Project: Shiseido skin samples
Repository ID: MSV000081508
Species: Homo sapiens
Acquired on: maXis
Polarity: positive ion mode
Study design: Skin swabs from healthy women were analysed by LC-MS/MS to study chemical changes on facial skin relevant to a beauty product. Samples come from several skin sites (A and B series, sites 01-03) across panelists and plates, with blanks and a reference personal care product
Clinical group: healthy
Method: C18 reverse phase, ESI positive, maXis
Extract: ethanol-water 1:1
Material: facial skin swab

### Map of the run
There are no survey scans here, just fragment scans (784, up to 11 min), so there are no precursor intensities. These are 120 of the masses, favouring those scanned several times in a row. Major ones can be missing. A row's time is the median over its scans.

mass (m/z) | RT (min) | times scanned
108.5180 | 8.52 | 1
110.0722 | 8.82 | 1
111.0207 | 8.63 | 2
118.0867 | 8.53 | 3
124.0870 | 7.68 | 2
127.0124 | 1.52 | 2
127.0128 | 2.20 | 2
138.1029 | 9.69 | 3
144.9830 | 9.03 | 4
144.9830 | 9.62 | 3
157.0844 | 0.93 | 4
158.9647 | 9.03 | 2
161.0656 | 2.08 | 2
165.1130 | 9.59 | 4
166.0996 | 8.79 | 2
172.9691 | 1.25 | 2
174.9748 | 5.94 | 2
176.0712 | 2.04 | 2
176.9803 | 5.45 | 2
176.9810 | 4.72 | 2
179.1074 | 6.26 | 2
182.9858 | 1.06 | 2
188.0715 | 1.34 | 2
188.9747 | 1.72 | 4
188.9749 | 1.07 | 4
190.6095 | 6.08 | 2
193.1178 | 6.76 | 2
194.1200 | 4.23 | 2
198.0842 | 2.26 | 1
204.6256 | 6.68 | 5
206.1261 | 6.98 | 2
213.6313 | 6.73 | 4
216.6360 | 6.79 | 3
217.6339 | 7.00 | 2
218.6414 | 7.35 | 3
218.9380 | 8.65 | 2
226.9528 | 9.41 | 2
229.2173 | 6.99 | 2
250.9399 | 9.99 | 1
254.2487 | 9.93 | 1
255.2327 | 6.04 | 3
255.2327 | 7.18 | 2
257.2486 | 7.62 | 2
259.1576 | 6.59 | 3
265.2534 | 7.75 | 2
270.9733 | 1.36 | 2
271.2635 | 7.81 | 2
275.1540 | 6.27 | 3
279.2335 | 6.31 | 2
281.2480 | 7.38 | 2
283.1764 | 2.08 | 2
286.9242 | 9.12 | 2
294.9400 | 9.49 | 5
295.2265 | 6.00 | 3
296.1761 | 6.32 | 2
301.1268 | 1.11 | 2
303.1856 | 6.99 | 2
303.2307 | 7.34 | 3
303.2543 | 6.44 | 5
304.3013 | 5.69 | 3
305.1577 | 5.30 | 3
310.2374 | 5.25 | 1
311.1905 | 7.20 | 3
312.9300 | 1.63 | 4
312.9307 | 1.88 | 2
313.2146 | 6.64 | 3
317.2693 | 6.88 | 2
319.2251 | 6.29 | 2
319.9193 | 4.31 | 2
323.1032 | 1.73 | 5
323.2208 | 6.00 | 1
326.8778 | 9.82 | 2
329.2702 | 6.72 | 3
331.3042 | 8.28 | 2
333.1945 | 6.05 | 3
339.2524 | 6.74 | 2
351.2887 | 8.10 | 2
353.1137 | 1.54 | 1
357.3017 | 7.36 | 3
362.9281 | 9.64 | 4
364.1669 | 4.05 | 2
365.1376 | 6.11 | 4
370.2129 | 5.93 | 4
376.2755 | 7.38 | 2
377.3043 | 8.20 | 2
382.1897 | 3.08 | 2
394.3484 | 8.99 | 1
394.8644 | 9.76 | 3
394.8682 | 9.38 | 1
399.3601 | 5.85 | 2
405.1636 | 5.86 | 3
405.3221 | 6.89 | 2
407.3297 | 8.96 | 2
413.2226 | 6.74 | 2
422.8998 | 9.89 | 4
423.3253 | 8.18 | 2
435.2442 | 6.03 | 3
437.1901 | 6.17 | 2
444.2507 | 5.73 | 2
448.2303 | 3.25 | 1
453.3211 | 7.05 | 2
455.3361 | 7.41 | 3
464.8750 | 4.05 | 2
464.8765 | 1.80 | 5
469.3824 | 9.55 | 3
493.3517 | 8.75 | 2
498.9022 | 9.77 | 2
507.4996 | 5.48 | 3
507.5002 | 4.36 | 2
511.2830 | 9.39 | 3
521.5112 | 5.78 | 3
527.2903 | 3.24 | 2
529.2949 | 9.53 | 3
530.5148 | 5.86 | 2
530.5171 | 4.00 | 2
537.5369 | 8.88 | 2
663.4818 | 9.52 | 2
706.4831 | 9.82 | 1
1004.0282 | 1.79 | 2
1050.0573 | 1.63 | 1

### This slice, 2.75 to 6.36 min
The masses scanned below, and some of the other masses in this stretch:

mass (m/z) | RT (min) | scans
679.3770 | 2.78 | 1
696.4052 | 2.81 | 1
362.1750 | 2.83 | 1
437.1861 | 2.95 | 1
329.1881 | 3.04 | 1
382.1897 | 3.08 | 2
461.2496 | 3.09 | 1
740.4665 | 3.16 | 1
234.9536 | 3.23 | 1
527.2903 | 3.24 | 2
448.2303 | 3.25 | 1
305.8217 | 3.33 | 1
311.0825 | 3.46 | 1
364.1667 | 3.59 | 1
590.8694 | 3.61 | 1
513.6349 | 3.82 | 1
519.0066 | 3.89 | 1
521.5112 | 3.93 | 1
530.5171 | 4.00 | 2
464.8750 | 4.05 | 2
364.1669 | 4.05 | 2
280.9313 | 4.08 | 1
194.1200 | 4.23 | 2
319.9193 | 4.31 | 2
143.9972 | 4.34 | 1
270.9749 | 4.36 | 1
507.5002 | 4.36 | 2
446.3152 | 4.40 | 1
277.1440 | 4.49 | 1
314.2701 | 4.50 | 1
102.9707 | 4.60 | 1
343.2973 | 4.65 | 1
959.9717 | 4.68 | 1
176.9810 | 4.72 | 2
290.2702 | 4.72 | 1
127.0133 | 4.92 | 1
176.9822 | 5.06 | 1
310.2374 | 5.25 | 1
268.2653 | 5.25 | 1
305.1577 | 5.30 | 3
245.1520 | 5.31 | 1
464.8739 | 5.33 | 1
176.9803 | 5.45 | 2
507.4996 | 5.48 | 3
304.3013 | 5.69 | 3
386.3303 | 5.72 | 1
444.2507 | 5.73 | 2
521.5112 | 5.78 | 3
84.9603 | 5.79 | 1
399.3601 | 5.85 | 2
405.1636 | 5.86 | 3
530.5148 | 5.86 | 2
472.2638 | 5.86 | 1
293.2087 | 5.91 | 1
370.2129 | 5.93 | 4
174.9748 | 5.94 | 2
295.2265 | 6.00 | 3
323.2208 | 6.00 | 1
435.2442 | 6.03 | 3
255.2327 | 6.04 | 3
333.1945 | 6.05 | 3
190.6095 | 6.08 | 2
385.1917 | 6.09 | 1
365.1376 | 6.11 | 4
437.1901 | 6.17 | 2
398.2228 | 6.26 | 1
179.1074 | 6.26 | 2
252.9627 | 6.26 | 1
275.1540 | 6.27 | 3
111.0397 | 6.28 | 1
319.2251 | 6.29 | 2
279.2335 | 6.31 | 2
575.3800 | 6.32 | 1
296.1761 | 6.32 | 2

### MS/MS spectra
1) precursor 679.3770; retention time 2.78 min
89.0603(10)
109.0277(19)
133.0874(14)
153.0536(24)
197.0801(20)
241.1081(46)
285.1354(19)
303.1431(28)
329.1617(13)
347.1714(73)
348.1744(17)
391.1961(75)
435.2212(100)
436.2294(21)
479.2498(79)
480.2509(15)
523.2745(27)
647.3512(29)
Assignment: Neutral losses: CH4O to 647.3512. No formula scored well. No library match.

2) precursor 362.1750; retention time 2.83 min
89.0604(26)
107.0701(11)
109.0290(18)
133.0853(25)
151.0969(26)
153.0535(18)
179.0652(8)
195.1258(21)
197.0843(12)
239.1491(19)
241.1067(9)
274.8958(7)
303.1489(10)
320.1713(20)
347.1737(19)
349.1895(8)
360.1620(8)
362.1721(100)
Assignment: No formula scored well. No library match.

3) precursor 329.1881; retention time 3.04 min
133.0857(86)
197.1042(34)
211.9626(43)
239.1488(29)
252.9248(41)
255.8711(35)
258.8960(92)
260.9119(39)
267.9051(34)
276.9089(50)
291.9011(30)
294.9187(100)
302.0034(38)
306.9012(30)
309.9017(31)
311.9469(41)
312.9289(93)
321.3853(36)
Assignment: Best ion formula, uncertain: C19H25N2O3+. This scan alone may not settle the call. Much of the strong signal is not assigned to this ion.

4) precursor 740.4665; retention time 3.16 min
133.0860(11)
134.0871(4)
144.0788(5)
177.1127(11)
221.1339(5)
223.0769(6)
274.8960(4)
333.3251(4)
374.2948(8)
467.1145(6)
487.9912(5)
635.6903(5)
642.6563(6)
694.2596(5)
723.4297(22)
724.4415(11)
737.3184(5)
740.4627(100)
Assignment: Best ion formula, uncertain: C32H70NO17+.

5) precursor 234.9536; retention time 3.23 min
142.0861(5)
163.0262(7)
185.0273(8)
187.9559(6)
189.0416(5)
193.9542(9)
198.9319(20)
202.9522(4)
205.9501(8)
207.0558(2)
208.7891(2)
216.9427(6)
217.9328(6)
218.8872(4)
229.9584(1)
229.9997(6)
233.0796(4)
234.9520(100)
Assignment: Neutral losses: H2O to 216.9427, 2 H2O to 198.9319. No formula scored well. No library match.

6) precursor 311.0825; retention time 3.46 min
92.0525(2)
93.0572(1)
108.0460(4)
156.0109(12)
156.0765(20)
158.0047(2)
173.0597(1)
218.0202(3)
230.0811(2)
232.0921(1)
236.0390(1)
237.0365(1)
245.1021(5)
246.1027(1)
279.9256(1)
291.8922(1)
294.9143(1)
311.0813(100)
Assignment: [M+H]+ of C12H14N4O4S. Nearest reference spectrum Sulfadimethoxine, COc1cc(NS(=O)(=O)c2ccc(N)cc2)nc(OC)n1; the fit is partial, so an isomer is as likely. The isomer Sulfadoxine (COc1ncnc(NS(=O)(=O)c2ccc(N)cc2)c1OC) fits about as well.
Assigned peaks:
  92.0525: C3H10NS+
  156.0109: C6H6NO2S+
  156.0765: C6H10N3O2+
  236.0390: C11H10NO3S+
  245.1021: C12H13N4O2+
  311.0813: precursor

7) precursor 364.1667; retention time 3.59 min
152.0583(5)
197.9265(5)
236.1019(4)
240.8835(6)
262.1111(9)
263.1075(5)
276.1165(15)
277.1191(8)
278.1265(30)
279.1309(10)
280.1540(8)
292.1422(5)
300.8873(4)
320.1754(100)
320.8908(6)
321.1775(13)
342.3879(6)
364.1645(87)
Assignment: Ozenoxacin, CNc1ncc(-c2ccc3c(=O)c(C(=O)O)cn(C4CC4)c3c2C)cc1C; C21H21N3O3, [M+H]+. No standard was run. Likely class: Quinolines and derivatives.
Candidates for C21H21N3O3 [M+H]+, with the chance of each:
  Ozenoxacin, CNc1ncc(-c2ccc3c(=O)c(C(=O)O)cn(C4CC4)c3c2C)cc1C, p=1.00
  not listed, p=0.00
Assigned peaks:
  236.1019: C11H14N3O3+
  263.1075: C18H15O2+
  276.1165: C17H14N3O+
  278.1265: C17H16N3O+
  292.1422: C18H18N3O+
  320.1754: C20H22N3O+
  364.1645: precursor

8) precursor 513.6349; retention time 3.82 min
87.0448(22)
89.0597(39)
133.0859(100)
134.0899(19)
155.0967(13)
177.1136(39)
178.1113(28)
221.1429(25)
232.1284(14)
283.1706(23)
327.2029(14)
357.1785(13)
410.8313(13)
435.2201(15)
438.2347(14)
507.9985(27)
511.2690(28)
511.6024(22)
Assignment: No formula scored well. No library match.

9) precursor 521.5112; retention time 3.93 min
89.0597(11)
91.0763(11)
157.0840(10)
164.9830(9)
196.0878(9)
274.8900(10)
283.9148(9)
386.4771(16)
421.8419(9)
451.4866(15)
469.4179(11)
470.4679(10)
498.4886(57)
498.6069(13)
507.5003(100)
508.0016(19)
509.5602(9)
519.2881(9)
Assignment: No formula scored well. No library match.

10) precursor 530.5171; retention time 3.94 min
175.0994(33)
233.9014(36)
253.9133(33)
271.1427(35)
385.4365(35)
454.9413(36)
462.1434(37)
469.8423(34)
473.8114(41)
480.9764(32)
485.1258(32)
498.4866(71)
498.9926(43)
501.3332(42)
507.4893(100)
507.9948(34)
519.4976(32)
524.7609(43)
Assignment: Neutral losses: CH4O to 498.4866. No formula scored well. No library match.

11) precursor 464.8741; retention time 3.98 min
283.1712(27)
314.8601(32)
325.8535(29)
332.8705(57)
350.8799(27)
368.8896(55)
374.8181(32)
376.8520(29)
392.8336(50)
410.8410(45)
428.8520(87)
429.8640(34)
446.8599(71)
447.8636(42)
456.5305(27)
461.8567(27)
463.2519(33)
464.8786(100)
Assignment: Neutral losses: H2O to 446.8599, 2 H2O to 428.8520, 3 H2O to 410.8410. No formula scored well. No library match.

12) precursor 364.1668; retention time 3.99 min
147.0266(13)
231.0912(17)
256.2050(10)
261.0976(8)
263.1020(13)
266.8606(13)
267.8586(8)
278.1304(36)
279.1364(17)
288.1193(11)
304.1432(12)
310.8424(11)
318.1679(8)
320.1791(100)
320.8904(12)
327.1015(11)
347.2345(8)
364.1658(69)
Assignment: Ozenoxacin, CNc1ncc(-c2ccc3c(=O)c(C(=O)O)cn(C4CC4)c3c2C)cc1C; C21H21N3O3, [M+H]+. No standard was run. Likely class: Quinolines and derivatives.
Candidates for C21H21N3O3 [M+H]+, with the chance of each:
  Ozenoxacin, CNc1ncc(-c2ccc3c(=O)c(C(=O)O)cn(C4CC4)c3c2C)cc1C, p=1.00
  not listed, p=0.00
Assigned peaks:
  231.0912: C16H11N2+
  278.1304: C17H16N3O+
  304.1432: C19H18N3O+
  320.1791: C20H22N3O+
  364.1658: precursor

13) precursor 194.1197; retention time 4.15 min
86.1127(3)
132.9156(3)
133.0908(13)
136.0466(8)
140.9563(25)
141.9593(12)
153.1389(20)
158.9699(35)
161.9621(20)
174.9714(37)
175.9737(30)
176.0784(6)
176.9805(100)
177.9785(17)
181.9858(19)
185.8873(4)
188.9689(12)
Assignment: Reads as inorganic or metal-containing ion.

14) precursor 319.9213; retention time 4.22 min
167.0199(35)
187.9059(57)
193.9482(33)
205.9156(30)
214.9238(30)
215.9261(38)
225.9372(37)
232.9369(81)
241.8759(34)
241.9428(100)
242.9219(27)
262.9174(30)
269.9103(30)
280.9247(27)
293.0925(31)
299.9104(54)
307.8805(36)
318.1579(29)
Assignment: Neutral losses: C6H6 to 241.8759. No formula scored well. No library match.

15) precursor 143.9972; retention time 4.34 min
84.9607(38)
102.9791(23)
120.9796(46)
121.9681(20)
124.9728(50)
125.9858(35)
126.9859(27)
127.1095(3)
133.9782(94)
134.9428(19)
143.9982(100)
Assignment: Reads as inorganic or metal-containing ion.

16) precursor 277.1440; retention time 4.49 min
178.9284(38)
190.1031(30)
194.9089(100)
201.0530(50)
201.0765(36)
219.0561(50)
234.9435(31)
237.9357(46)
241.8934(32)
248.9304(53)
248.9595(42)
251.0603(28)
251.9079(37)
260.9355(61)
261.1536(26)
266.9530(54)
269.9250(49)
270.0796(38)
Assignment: Best ion formula, uncertain: C14H22NaO4+. Another ion of the same compound would help confirm this. Much of the strong signal is not assigned to this ion.

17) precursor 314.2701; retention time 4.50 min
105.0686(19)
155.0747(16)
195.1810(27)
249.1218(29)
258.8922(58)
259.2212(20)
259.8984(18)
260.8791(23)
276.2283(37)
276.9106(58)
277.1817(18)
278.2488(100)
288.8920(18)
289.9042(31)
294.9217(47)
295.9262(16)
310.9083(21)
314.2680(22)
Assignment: Best ion formula, uncertain: C18H36NO3+. Much of the strong signal is not assigned to this ion.

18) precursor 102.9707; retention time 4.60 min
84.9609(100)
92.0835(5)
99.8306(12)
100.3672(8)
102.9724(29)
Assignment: Reads as inorganic or metal-containing ion. This scan alone may not settle the call.

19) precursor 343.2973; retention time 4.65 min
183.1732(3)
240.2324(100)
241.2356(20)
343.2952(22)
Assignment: The ion is C19H39N2O3+. Likely class: Carboxylic acids and derivatives.
Assigned peaks:
  240.2324: C15H30NO+
  343.2952: precursor

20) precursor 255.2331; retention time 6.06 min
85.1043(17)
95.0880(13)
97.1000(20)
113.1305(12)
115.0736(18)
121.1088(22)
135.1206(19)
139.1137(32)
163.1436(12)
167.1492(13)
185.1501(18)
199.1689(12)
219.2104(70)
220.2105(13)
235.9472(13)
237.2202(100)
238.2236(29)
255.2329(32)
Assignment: The ion is C16H31O2+. Likely class: Lactones.
Candidates for C16H30O2 [M+H]+, with the chance of each:
  5-Dodecyldihydro-2(3H)-furanone, CCCCCCCCCCCCC1CCC(=O)O1, p=0.13
  5-hexadecanolide, CCCCCCCCCCCC1CCCC(=O)O1, p=0.11
  not listed, p=0.76
Assigned peaks:
  97.1000: C7H13+
  115.0736: C6H11O2+
  139.1137: C9H15O+
  199.1689: C12H23O2+
  219.2104: C16H27+
  237.2202: C16H29O+
  255.2329: precursor

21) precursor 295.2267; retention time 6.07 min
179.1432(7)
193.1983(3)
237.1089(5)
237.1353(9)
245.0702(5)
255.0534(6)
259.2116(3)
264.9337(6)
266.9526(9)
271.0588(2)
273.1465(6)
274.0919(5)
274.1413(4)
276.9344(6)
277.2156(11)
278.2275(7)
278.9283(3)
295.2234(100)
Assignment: Best ion formula, uncertain: C18H31O3+.

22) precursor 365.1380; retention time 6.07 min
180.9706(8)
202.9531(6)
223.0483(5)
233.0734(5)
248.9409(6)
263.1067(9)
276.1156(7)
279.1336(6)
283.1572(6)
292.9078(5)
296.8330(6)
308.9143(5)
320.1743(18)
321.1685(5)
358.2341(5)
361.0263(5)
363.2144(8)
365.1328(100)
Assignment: Best ion formula, uncertain: C20H22NaO5+. Another ion of the same compound would help confirm this.

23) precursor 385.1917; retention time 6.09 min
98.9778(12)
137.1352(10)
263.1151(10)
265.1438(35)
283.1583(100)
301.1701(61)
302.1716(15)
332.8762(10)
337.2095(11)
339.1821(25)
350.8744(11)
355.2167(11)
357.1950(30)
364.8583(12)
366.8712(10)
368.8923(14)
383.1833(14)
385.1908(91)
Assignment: Neutral losses: CO to 357.1950. Tentative formulas, best first: C16H35O6P2+, score 0.09. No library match.

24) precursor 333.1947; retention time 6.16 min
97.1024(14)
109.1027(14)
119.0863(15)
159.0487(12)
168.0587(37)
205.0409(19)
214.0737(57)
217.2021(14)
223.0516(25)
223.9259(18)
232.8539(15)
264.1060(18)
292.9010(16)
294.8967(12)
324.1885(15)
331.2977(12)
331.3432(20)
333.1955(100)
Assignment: No formula scored well. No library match.

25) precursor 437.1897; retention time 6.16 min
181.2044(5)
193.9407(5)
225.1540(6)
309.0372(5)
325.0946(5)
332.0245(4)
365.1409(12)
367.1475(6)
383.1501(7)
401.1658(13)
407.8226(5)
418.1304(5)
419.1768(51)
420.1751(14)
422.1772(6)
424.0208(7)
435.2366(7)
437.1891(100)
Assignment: Neutral losses: H2O to 419.1768, 2 H2O to 401.1658. Tentative formulas, best first: C16H29N4O10+, score 0.10. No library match.

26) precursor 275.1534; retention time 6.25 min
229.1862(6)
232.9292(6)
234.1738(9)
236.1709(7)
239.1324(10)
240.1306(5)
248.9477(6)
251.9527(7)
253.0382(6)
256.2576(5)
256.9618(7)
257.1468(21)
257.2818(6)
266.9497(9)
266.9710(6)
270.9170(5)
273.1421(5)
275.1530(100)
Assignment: Neutral losses: 2 H2O to 239.1324. No formula scored well. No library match.

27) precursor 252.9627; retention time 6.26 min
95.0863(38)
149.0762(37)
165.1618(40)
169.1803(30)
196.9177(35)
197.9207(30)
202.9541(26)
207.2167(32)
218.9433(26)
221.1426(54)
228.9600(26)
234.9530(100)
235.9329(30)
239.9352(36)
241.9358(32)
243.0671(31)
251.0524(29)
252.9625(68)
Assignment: Neutral losses: H2O to 234.9530. No formula scored well. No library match.

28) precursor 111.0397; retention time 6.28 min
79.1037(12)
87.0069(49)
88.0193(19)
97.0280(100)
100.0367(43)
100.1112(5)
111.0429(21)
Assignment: No formula scored well. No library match.

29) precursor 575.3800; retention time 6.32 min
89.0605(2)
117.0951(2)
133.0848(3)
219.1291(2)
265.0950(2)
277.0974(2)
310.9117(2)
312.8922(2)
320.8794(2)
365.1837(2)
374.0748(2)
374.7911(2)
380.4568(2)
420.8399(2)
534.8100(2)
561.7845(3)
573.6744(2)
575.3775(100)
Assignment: Best ion formula, uncertain: C28H56NaO10+. Another ion of the same compound would help confirm this.

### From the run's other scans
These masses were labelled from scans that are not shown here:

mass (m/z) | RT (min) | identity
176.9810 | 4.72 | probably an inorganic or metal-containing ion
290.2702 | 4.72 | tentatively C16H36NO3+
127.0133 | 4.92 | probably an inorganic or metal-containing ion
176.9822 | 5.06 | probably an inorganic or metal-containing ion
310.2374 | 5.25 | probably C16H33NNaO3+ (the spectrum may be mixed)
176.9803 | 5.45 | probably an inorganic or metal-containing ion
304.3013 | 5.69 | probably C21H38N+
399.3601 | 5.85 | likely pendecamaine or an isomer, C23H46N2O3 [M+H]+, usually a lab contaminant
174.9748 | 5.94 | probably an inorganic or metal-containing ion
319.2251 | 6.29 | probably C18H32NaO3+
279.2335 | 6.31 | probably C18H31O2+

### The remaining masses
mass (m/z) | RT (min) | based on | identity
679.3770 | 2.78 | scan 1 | unassigned
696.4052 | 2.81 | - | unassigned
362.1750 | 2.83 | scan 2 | unassigned
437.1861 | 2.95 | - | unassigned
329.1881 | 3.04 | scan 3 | tentatively C19H25N2O3+ (the spectrum may be mixed)
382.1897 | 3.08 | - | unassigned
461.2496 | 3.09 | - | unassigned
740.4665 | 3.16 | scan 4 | tentatively C32H70NO17+
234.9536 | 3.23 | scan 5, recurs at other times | unassigned (perhaps background, or a peak's tail)
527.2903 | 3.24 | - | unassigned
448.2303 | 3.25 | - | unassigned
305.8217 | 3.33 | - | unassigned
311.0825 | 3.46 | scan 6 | tentatively Sulfadimethoxine or an isomer, C12H14N4O4S [M+H]+, often an added standard
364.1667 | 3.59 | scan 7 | Ozenoxacin, C21H21N3O3 [M+H]+
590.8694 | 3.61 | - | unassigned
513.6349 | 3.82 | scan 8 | unassigned
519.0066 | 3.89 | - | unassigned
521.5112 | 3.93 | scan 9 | unassigned
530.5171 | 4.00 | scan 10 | unassigned
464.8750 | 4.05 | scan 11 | unassigned
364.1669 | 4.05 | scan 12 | Ozenoxacin, C21H21N3O3 [M+H]+
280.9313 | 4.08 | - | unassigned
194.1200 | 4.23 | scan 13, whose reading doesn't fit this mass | unassigned
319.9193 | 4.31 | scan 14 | unassigned
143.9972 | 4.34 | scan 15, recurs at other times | probably an inorganic or metal-containing ion (perhaps background, or a peak's tail)
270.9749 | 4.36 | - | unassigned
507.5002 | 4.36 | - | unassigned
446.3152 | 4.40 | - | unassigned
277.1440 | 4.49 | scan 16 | tentatively C14H22NaO4+ (the spectrum may be mixed)
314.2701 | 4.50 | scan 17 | tentatively C18H36NO3+ (the spectrum may be mixed)
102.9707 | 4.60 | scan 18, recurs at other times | probably an inorganic or metal-containing ion (perhaps background, or a peak's tail)
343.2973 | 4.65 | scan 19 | C19H39N2O3+
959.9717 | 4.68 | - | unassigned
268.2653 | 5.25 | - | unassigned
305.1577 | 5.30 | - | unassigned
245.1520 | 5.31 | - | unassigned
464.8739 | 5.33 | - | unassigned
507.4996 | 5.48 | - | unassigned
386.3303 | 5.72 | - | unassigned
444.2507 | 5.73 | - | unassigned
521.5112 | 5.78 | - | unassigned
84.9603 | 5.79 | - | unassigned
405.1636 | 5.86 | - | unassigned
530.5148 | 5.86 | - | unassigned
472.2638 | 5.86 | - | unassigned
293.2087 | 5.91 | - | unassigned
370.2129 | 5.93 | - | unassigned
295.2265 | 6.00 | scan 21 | tentatively C18H31O3+
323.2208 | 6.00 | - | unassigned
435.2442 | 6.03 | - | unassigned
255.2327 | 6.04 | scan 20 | C16H31O2+
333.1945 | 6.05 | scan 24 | unassigned
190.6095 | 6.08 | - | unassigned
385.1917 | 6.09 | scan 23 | unassigned
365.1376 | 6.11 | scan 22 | tentatively C20H22NaO5+
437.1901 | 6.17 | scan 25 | unassigned
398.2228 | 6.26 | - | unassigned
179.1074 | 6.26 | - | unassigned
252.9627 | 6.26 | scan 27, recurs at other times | unassigned (perhaps background, or a peak's tail)
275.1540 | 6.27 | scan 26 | unassigned
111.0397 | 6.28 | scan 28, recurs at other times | unassigned (perhaps background, or a peak's tail)
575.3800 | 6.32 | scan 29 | tentatively C28H56NaO10+
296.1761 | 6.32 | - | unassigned